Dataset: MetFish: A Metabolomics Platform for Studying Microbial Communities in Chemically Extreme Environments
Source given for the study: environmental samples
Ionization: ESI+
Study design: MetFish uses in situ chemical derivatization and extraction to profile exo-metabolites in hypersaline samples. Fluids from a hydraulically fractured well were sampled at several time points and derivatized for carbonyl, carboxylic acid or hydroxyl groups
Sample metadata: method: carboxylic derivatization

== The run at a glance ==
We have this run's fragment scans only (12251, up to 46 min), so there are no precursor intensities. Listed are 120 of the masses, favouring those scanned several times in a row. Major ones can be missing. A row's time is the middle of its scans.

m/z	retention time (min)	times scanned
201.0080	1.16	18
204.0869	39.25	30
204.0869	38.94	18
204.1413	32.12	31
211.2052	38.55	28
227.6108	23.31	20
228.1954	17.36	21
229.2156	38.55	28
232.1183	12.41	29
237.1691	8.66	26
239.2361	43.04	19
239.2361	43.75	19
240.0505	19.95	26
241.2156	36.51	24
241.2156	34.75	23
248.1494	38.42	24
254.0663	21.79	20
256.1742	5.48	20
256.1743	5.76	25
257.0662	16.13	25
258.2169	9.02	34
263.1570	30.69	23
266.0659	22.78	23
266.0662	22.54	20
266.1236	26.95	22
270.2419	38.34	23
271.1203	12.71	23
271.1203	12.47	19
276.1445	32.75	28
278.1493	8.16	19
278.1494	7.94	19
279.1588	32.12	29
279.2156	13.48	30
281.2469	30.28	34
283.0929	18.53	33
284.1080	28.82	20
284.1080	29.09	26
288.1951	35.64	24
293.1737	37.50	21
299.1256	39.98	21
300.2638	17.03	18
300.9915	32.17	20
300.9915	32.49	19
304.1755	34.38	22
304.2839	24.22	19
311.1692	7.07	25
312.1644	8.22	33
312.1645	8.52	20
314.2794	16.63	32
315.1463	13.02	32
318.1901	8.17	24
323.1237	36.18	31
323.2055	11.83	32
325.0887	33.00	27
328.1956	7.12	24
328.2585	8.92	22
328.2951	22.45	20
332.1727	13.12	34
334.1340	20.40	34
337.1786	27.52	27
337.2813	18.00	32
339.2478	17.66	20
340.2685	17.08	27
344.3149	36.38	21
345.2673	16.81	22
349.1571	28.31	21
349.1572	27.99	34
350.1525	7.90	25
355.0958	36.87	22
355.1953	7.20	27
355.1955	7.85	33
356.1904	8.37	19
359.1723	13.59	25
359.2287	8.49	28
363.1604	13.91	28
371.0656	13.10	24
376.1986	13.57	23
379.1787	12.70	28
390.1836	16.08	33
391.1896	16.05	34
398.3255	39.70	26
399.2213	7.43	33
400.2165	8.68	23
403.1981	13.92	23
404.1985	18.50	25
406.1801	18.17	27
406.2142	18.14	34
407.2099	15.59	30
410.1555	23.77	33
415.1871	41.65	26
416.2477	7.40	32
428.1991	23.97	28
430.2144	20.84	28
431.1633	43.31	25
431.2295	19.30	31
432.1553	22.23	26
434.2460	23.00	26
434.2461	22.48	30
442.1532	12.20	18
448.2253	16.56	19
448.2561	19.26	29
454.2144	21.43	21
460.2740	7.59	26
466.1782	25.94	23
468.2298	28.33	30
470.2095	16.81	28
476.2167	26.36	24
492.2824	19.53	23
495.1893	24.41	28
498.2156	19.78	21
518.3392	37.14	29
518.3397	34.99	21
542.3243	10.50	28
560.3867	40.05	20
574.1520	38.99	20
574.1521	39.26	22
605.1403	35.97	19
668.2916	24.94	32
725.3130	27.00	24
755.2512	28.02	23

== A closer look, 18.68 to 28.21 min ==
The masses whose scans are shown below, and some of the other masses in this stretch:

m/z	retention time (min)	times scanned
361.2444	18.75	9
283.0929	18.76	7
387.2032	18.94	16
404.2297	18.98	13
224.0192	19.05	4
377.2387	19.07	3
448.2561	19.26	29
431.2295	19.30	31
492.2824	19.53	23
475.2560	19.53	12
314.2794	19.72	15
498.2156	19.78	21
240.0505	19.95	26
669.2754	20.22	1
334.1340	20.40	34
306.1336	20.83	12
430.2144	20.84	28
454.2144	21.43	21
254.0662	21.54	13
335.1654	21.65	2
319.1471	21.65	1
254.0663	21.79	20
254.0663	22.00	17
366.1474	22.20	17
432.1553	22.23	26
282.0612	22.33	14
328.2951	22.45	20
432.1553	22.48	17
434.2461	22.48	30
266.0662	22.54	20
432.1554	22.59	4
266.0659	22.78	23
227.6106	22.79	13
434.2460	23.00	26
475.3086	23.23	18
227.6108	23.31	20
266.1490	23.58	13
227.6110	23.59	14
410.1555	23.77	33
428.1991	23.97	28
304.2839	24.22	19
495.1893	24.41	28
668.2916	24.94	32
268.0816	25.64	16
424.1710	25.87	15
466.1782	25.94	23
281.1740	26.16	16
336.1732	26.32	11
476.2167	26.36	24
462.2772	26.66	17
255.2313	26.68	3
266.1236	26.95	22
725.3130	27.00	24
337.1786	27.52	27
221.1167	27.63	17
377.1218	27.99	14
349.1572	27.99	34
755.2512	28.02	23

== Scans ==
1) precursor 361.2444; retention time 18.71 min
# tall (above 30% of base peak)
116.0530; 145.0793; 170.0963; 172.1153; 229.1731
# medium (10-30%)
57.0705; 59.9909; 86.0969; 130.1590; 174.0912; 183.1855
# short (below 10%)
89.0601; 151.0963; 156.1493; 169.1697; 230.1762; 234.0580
By mass alone: 130.1590 C8H20N+, 89.0601 C4H9O2+, 86.0969 C5H12N+. No confident formula. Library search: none.

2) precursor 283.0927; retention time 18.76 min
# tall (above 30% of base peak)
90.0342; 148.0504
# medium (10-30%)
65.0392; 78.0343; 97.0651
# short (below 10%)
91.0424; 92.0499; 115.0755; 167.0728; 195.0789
Tentatively 1-(benzotriazol-1-yloxymethoxy)benzotriazole, c1ccc2c(c1)nnn2OCOn1nnc2ccccc21 or a related isomer (C13H10N6O2, [M+H]+).
Chance of each structure for C13H10N6O2 [M+H]+:
1-(benzotriazol-1-yloxymethoxy)benzotriazole, c1ccc2c(c1)nnn2OCOn1nnc2ccccc21: 43%
N,N'-bis(2,1,3-benzoxadiazol-4-yl)methanediamine, c1cc(NCNc2cccc3nonc23)c2nonc2c1: 6%
something else: 51%
Peaks:
65.0392 C5H5+
78.0343 C5H4N+
90.0342 C6H4N+
92.0499 C6H6N+
148.0504 C7H6N3O+

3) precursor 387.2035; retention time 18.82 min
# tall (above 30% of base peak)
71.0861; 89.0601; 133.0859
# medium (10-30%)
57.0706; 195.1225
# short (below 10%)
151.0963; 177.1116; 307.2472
Likely formula C16H34O8S ([M+H]+, ion C16H35O8S+). Likely class: Organic sulfuric acids and derivatives.
Chance of each structure for C16H34O8S [M+H]+:
CCCCCCCCOCCOCCOCCOCCOS(=O)(=O)O (in silico): 19%
CCCCC(CC)COCCOCCOCCOCCOS(=O)(=O)O: 3%
something else: 78%
Peaks:
57.0706 C4H9+
71.0861 C5H11+
89.0601 C4H9O2+
133.0859 C6H13O3+
151.0963 C6H15O4+
177.1116 C8H17O4+
195.1225 C8H19O5+

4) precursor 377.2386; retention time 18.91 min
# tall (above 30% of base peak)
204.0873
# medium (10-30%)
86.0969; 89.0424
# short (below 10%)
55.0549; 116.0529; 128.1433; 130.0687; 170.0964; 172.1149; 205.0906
By mass alone: 128.1433 C8H18N+, 86.0969 C5H12N+. Formula candidates: C16H33N4O6+, score 0.13. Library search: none.

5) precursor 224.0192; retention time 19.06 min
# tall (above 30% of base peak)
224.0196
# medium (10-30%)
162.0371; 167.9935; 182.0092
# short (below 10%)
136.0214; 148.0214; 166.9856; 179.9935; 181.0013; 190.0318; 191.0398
[M+H]+ of C10H9NOS2, probably 1-(1,3-benzothiazol-2-ylsulfanyl)propan-2-one, CC(=O)CSc1nc2ccccc2s1. Likely class: Benzothiazoles.
Chance of each structure for C10H9NOS2 [M+H]+:
1-(1,3-benzothiazol-2-ylsulfanyl)propan-2-one, CC(=O)CSc1nc2ccccc2s1: 76%
something else: 24%
Peaks:
136.0214 C7H6NS+ (*c1nc2ccccc2s1)
148.0214 C8H6NS+ (loss of C2H4OS)
162.0371 C9H8NS+ (loss of CH2OS)
166.9856 C7H5NS2+•
167.9935 C7H6NS2+ (*Sc1nc2ccccc2s1)
179.9935 C8H6NS2+ (loss of C2H4O)
181.0013 C8H7NS2+•
182.0092 C8H8NS2+ (loss of C2H2O)
190.0318 C10H8NOS+ (loss of H2S)
191.0398 C10H9NOS+•
224.0196 C10H10NOS2+ precursor

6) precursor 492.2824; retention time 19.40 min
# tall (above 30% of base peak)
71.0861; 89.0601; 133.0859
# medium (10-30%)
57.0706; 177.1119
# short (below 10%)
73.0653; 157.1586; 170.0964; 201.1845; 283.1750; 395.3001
Tentatively CCCCCCCCOCCOCCOCCOCCOCCOCCOS(=O)(=O)O (C20H42O10S, [M+NH4]+). Likely class: Organic sulfuric acids and derivatives.
Chance of each structure for C20H42O10S [M+NH4]+:
CCCCCCCCOCCOCCOCCOCCOCCOCCOS(=O)(=O)O: 52%
something else: 48%
Peaks:
57.0706 C4H9+
71.0861 C5H11+
73.0653 C4H9O+
89.0601 C4H9O2+
133.0859 C6H13O3+
157.1586 C10H21O+
170.0964 C12H12N+
177.1119 C8H17O4+
201.1845 C12H25O2+
283.1750 C12H27O7+
395.3001 C20H43O7+ (loss of H3NO3S)

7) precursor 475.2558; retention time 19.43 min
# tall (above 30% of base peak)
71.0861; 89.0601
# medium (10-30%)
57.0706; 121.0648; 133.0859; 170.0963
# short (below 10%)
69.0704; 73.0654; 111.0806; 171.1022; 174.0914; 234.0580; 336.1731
Elutes with scan 6, and together they fit one molecule, C20H42O10S, as [M+NH4]+ there and [M+H]+ here. The ion is then C20H43O10S+.
Peaks:
57.0706 C4H9+
69.0704 C5H9+
71.0861 C5H11+
73.0654 C4H9O+
89.0601 C4H9O2+
111.0806 C7H11O+
121.0648 C8H9O+
133.0859 C6H13O3+

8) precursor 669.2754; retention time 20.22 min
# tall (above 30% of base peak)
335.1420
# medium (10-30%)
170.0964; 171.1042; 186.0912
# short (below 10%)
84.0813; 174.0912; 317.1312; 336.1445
Tentatively 1-[5-(dimethylamino)naphthalen-1-yl]sulfonylpiperidin-3-ol, CN(C)c1cccc2c(S(=O)(=O)N3CCCC(O)C3)cccc12 or a related isomer (C17H22N2O3S, [2M+H]+). Likely class: Naphthalenes. Another ion of the same compound would help confirm this.
Peaks:
84.0813 C5H10N+
170.0964 C12H12N+
171.1042 C12H13N+•
174.0912 C11H12NO+
186.0912 C12H12NO+
317.1312 C9H25N4O4S2+
335.1420 C23H17N3+•

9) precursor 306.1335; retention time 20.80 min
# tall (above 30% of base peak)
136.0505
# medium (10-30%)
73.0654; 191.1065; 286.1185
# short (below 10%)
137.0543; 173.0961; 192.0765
By mass alone: 173.0961 C12H13O+, 136.0505 C6H6N3O+, 73.0654 C4H9O+. No confident formula. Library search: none.

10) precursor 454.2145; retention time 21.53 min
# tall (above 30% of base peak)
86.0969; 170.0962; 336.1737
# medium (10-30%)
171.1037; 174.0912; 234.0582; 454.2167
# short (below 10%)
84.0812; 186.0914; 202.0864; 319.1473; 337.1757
Likely formula C25H31N3O3S ([M+H]+, ion C25H32N3O3S+). Likely class: Naphthalenes.
Chance of each structure for C25H31N3O3S [M+H]+:
CN(C)c1cccc2c(S(=O)(=O)NCCCCCNC(=O)Cc3ccccc3)cccc12 (in silico): 22%
something else: 78%
Peaks:
84.0812 C5H10N+
86.0969 C5H12N+
170.0962 C12H12N+
171.1037 C12H13N+•
174.0912 C11H12NO+
186.0914 C12H12NO+
202.0864 C12H12NO2+
234.0582 C12H12NO2S+
319.1473 C17H23N2O2S+
336.1737 C22H24O3+•
454.2167 C25H32N3O3S+ precursor

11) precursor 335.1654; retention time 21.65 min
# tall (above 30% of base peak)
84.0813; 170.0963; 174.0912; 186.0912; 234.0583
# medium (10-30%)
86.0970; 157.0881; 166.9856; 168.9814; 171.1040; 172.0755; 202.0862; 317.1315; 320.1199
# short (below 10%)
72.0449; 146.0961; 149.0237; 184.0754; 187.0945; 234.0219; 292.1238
By mass alone: 86.0970 C5H12N+, 84.0813 C5H10N+. Commonly read as 84.0813 (lysine or pipecolate immonium), though other structures fit. No confident formula. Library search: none.

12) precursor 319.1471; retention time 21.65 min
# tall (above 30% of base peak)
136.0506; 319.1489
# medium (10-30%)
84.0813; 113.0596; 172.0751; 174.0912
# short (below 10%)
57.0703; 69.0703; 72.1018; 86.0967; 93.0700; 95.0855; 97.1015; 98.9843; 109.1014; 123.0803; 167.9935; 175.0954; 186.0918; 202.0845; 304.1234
Best ion formula, uncertain: C17H23N2O2S+. This spectrum alone may not be enough to confirm it.
Peaks:
57.0703 C4H9+
69.0703 C5H9+
84.0813 C5H10N+
86.0967 C5H12N+
93.0700 C7H9+
95.0855 C7H11+
97.1015 C7H13+
109.1014 C8H13+
113.0596 C6H9O2+
123.0803 C8H11O+
172.0751 C11H10NO+
174.0912 C11H12NO+
186.0918 C12H12NO+
319.1489 C17H23N2O2S+ precursor

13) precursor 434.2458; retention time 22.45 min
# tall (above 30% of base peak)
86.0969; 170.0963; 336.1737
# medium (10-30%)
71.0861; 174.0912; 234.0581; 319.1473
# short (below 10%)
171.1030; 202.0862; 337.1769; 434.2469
Likely formula C23H35N3O3S ([M+H]+, ion C23H36N3O3S+).
Chance of each structure for C23H35N3O3S [M+H]+:
CC(C)C(C)C(=O)NCCCCCNS(=O)(=O)c1cccc2c(N(C)C)cccc12 (in silico): 10%
CCCCCC(=O)NCCCCCNS(=O)(=O)c1cccc2c(N(C)C)cccc12 (in silico): 3%
something else: 87%
Peaks:
71.0861 C5H11+
86.0969 C5H12N+
170.0963 C12H12N+
174.0912 C11H12NO+
202.0862 C12H12NO2+
234.0581 C12H12NO2S+
319.1473 C17H23N2O2S+
336.1737 C17H26N3O2S+ (loss of C6H10O)
434.2469 C23H36N3O3S+ precursor

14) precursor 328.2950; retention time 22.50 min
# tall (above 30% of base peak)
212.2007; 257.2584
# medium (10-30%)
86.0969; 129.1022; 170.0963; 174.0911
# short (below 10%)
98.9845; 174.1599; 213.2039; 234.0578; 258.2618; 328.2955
By mass alone: 174.1599 C8H20N3O+, 129.1022 C6H13N2O+, 86.0969 C5H12N+. Commonly read as 86.0969 (leucine or isoleucine immonium), though other structures fit. No confident formula. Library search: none.

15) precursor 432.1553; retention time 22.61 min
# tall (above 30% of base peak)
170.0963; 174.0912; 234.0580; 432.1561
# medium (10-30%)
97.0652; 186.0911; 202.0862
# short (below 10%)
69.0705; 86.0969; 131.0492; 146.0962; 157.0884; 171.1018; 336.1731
By mass alone: 170.0963 C12H12N+, 146.0962 C10H12N+, 97.0652 C6H9O+, 86.0969 C5H12N+. No confident formula. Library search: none.

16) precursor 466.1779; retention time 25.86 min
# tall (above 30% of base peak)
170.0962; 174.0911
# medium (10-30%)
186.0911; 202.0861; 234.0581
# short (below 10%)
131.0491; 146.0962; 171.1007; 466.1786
Best ion formula, uncertain: C25H28N3O4S+.
Peaks:
131.0491 C9H7O+
146.0962 C10H12N+
170.0962 C12H12N+
174.0911 C11H12NO+
186.0911 C12H12NO+
202.0861 C12H12NO2+
234.0581 C12H12NO2S+
466.1786 C25H28N3O4S+ precursor

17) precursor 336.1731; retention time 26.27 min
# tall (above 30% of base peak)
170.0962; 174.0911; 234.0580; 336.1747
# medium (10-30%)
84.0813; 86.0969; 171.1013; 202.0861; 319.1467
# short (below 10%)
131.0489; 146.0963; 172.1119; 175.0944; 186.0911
Best ion formula, uncertain: C25H22N+. May be an in-source fragment.
Peaks:
84.0813 C5H10N+
86.0969 C5H12N+
146.0963 C10H12N+
170.0962 C12H12N+
172.1119 C12H14N+
336.1747 C25H22N+ precursor

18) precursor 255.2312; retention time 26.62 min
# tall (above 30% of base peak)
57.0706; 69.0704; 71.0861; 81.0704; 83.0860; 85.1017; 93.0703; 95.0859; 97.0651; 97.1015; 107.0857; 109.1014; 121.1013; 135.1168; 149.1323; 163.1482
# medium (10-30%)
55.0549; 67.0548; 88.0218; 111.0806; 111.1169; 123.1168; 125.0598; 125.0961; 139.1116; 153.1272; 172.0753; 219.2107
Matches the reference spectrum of FA 16:1: C16H30O2, ion [M+H]+. (fatty acid).
Peaks:
55.0549 C4H7+
57.0706 C4H9+
67.0548 C5H7+
69.0704 C5H9+
71.0861 C5H11+
81.0704 C6H9+
83.0860 C6H11+
85.1017 C6H13+
93.0703 C7H9+
95.0859 C7H11+
97.0651 C6H9O+
97.1015 C7H13+
107.0857 C8H11+
109.1014 C8H13+
111.0806 C7H11O+
111.1169 C8H15+
121.1013 C9H13+
123.1168 C9H15+
125.0961 C8H13O+
135.1168 C10H15+
139.1116 C9H15O+
153.1272 C10H17O+
219.2107 C16H27+ (loss of 2 H2O)

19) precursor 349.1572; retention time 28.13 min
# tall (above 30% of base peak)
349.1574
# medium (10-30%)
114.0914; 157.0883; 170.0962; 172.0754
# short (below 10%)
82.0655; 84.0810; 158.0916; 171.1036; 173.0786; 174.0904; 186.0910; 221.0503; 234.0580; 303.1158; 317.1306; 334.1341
Tentatively COCC1CCCN1S(=O)(=O)c1cccc2c(N(C)C)cccc12 or a related isomer (C18H24N2O3S, [M+H]+). Likely class: Naphthalenes.
Chance of each structure for C18H24N2O3S [M+H]+:
COCC1CCCN1S(=O)(=O)c1cccc2c(N(C)C)cccc12: 33%
something else: 67%
Peaks:
82.0655 C5H8N+
84.0810 C5H10N+
114.0914 C6H12NO+
157.0883 C11H11N+•
170.0962 C12H12N+
171.1036 C12H13N+•
172.0754 C11H10NO+
186.0910 C12H12NO+
234.0580 C12H12NO2S+
349.1574 C18H25N2O3S+ precursor

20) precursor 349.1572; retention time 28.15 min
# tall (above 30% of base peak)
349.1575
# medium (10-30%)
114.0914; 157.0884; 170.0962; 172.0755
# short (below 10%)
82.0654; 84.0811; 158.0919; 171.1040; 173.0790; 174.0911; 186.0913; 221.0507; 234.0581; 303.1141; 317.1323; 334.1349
Tentatively COCC1CCCN1S(=O)(=O)c1cccc2c(N(C)C)cccc12 or a related isomer (C18H24N2O3S, [M+H]+).
Chance of each structure for C18H24N2O3S [M+H]+:
COCC1CCCN1S(=O)(=O)c1cccc2c(N(C)C)cccc12: 33%
something else: 67%
Peaks:
82.0654 C5H8N+
84.0811 C5H10N+
114.0914 C6H12NO+
157.0884 C11H11N+•
170.0962 C12H12N+
171.1040 C12H13N+•
172.0755 C11H10NO+
174.0911 C11H12NO+
186.0913 C12H12NO+
234.0581 C12H12NO2S+
317.1323 C17H21N2O2S+ (loss of CH4O)
334.1349 C17H22N2O3S+•
349.1575 C18H25N2O3S+ precursor

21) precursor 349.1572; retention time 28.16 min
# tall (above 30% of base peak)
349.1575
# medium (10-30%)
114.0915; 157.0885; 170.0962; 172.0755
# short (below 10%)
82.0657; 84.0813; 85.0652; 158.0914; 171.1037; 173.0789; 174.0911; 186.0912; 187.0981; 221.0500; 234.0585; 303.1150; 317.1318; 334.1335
Tentatively COCC1CCCN1S(=O)(=O)c1cccc2c(N(C)C)cccc12 or a related isomer (C18H24N2O3S, [M+H]+). Likely class: Naphthalenes.
Chance of each structure for C18H24N2O3S [M+H]+:
COCC1CCCN1S(=O)(=O)c1cccc2c(N(C)C)cccc12: 33%
something else: 67%
Peaks:
82.0657 C5H8N+
84.0813 C5H10N+
85.0652 C5H9O+
114.0915 C6H12NO+
157.0885 C11H11N+•
170.0962 C12H12N+
171.1037 C12H13N+•
172.0755 C11H10NO+
174.0911 C11H12NO+
186.0912 C12H12NO+
234.0585 C12H12NO2S+
317.1318 C17H21N2O2S+ (loss of CH4O)
349.1575 C18H25N2O3S+ precursor

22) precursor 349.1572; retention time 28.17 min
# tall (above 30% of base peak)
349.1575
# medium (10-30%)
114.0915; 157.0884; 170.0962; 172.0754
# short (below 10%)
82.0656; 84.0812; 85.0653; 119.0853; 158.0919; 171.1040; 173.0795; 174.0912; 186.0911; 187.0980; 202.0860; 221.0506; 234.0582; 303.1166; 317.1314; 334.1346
Tentatively COCC1CCCN1S(=O)(=O)c1cccc2c(N(C)C)cccc12 or a related isomer (C18H24N2O3S, [M+H]+). Likely class: Naphthalenes.
Chance of each structure for C18H24N2O3S [M+H]+:
COCC1CCCN1S(=O)(=O)c1cccc2c(N(C)C)cccc12: 33%
something else: 67%
Peaks:
82.0656 C5H8N+
84.0812 C5H10N+
85.0653 C5H9O+
114.0915 C6H12NO+
119.0853 C9H11+
157.0884 C11H11N+•
170.0962 C12H12N+
171.1040 C12H13N+•
172.0754 C11H10NO+
174.0912 C11H12NO+
186.0911 C12H12NO+
202.0860 C12H12NO2+
234.0582 C12H12NO2S+
303.1166 C16H19N2O2S+ (loss of C2H6O)
334.1346 C17H22N2O3S+•
349.1575 C18H25N2O3S+ precursor

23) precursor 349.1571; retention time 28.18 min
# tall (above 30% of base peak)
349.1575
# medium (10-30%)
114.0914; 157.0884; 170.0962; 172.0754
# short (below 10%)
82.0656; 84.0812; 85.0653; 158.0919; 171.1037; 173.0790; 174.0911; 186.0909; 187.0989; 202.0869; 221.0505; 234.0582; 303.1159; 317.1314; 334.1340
Tentatively COCC1CCCN1S(=O)(=O)c1cccc2c(N(C)C)cccc12 or a related isomer (C18H24N2O3S, [M+H]+). Likely class: Naphthalenes.
Chance of each structure for C18H24N2O3S [M+H]+:
COCC1CCCN1S(=O)(=O)c1cccc2c(N(C)C)cccc12: 33%
something else: 67%
Peaks:
82.0656 C5H8N+
84.0812 C5H10N+
85.0653 C5H9O+
114.0914 C6H12NO+
157.0884 C11H11N+•
170.0962 C12H12N+
171.1037 C12H13N+•
172.0754 C11H10NO+
174.0911 C11H12NO+
186.0909 C12H12NO+
202.0869 C12H12NO2+
234.0582 C12H12NO2S+
303.1159 C16H19N2O2S+ (loss of C2H6O)
349.1575 C18H25N2O3S+ precursor

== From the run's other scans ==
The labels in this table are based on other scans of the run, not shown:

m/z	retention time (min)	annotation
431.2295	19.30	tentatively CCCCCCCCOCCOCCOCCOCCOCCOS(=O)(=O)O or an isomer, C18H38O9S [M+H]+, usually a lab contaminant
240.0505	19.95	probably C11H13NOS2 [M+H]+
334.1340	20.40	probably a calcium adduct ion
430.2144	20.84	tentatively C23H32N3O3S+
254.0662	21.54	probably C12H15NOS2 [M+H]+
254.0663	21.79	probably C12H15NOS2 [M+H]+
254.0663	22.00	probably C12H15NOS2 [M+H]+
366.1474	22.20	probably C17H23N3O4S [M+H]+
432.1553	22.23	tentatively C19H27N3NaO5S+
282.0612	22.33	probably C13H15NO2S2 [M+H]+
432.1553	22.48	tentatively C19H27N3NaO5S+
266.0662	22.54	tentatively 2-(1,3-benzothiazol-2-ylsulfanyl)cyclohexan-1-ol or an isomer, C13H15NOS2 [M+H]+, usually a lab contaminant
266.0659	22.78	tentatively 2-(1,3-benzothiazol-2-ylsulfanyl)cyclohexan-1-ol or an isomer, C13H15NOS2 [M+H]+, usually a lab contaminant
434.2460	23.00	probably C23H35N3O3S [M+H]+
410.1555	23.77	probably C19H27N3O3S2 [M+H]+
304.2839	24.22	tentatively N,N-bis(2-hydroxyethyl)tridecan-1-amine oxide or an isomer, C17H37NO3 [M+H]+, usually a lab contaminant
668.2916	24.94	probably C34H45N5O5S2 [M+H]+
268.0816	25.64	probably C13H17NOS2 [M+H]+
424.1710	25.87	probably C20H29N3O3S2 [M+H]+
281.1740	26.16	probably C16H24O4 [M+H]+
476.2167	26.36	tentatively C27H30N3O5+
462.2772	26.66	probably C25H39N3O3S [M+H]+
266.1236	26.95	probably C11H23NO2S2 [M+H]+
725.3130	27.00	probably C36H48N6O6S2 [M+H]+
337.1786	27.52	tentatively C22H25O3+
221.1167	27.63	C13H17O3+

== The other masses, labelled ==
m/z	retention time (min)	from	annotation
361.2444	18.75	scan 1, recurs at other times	not assigned (perhaps background, or a peak's tail)
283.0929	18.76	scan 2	tentatively 1-(benzotriazol-1-yloxymethoxy)benzotriazole or an isomer, C13H10N6O2 [M+H]+
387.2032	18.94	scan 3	probably C16H34O8S [M+H]+
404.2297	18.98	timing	probably [M+NH4]+ of the molecule that gives 387.2032 (C16H34O8S)
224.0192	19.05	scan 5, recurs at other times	likely 1-(1,3-benzothiazol-2-ylsulfanyl)propan-2-one, C10H9NOS2 [M+H]+, usually a lab contaminant (perhaps background, or a peak's tail)
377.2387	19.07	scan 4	not assigned
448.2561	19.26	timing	probably [M+NH4]+ of the molecule that gives 431.2295 (tentatively CCCCCCCCOCCOCCOCCOCCOCCOS(=O)(=O)O or an isomer), usually a lab contaminant
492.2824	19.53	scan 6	tentatively CCCCCCCCOCCOCCOCCOCCOCCOCCOS(=O)(=O)O, C20H42O10S [M+NH4]+, usually a lab contaminant
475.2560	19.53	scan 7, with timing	probably [M+H]+ of the molecule that gives 492.2824 (tentatively CCCCCCCCOCCOCCOCCOCCOCCOCCOS(=O)(=O)O), usually a lab contaminant
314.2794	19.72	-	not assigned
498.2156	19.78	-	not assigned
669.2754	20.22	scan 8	tentatively 1-[5-(dimethylamino)naphthalen-1-yl]sulfonylpiperidin-3-ol or an isomer, C17H22N2O3S [2M+H]+
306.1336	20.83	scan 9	not assigned
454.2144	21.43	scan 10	probably C25H31N3O3S [M+H]+
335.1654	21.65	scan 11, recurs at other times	not assigned (perhaps background, or a peak's tail)
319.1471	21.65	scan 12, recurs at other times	tentatively C17H23N2O2S+ (perhaps background, or a peak's tail)
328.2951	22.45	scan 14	not assigned
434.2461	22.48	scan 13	probably C23H35N3O3S [M+H]+
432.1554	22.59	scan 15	not assigned
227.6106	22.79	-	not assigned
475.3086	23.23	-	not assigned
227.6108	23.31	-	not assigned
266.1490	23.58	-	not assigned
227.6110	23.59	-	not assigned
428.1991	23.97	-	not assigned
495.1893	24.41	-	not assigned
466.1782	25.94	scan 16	tentatively C25H28N3O4S+
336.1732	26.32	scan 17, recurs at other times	tentatively C25H22N+ (perhaps background, or a peak's tail)
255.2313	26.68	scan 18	putatively FA 16:1, C16H30O2 [M+H]+
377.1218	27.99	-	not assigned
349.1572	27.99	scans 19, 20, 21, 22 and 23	tentatively COCC1CCCN1S(=O)(=O)c1cccc2c(N(C)C)cccc12 or an isomer, C18H24N2O3S [M+H]+
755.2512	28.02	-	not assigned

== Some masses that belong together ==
- At 18.94 min, 2 masses probably come from one molecule, C16H34O8S: 387.2032 [M+H]+ and 404.2297 [M+NH4]+.
- At 19.30 min, 2 masses probably come from one molecule, tentatively CCCCCCCCOCCOCCOCCOCCOCCOS(=O)(=O)O or an isomer (C18H38O9S), usually a lab contaminant: 431.2295 [M+H]+ and 448.2561 [M+NH4]+.
- At 19.53 min, 2 masses probably come from one molecule, tentatively CCCCCCCCOCCOCCOCCOCCOCCOCCOS(=O)(=O)O (C20H42O10S), usually a lab contaminant: 492.2824 [M+NH4]+ and 475.2560 [M+H]+.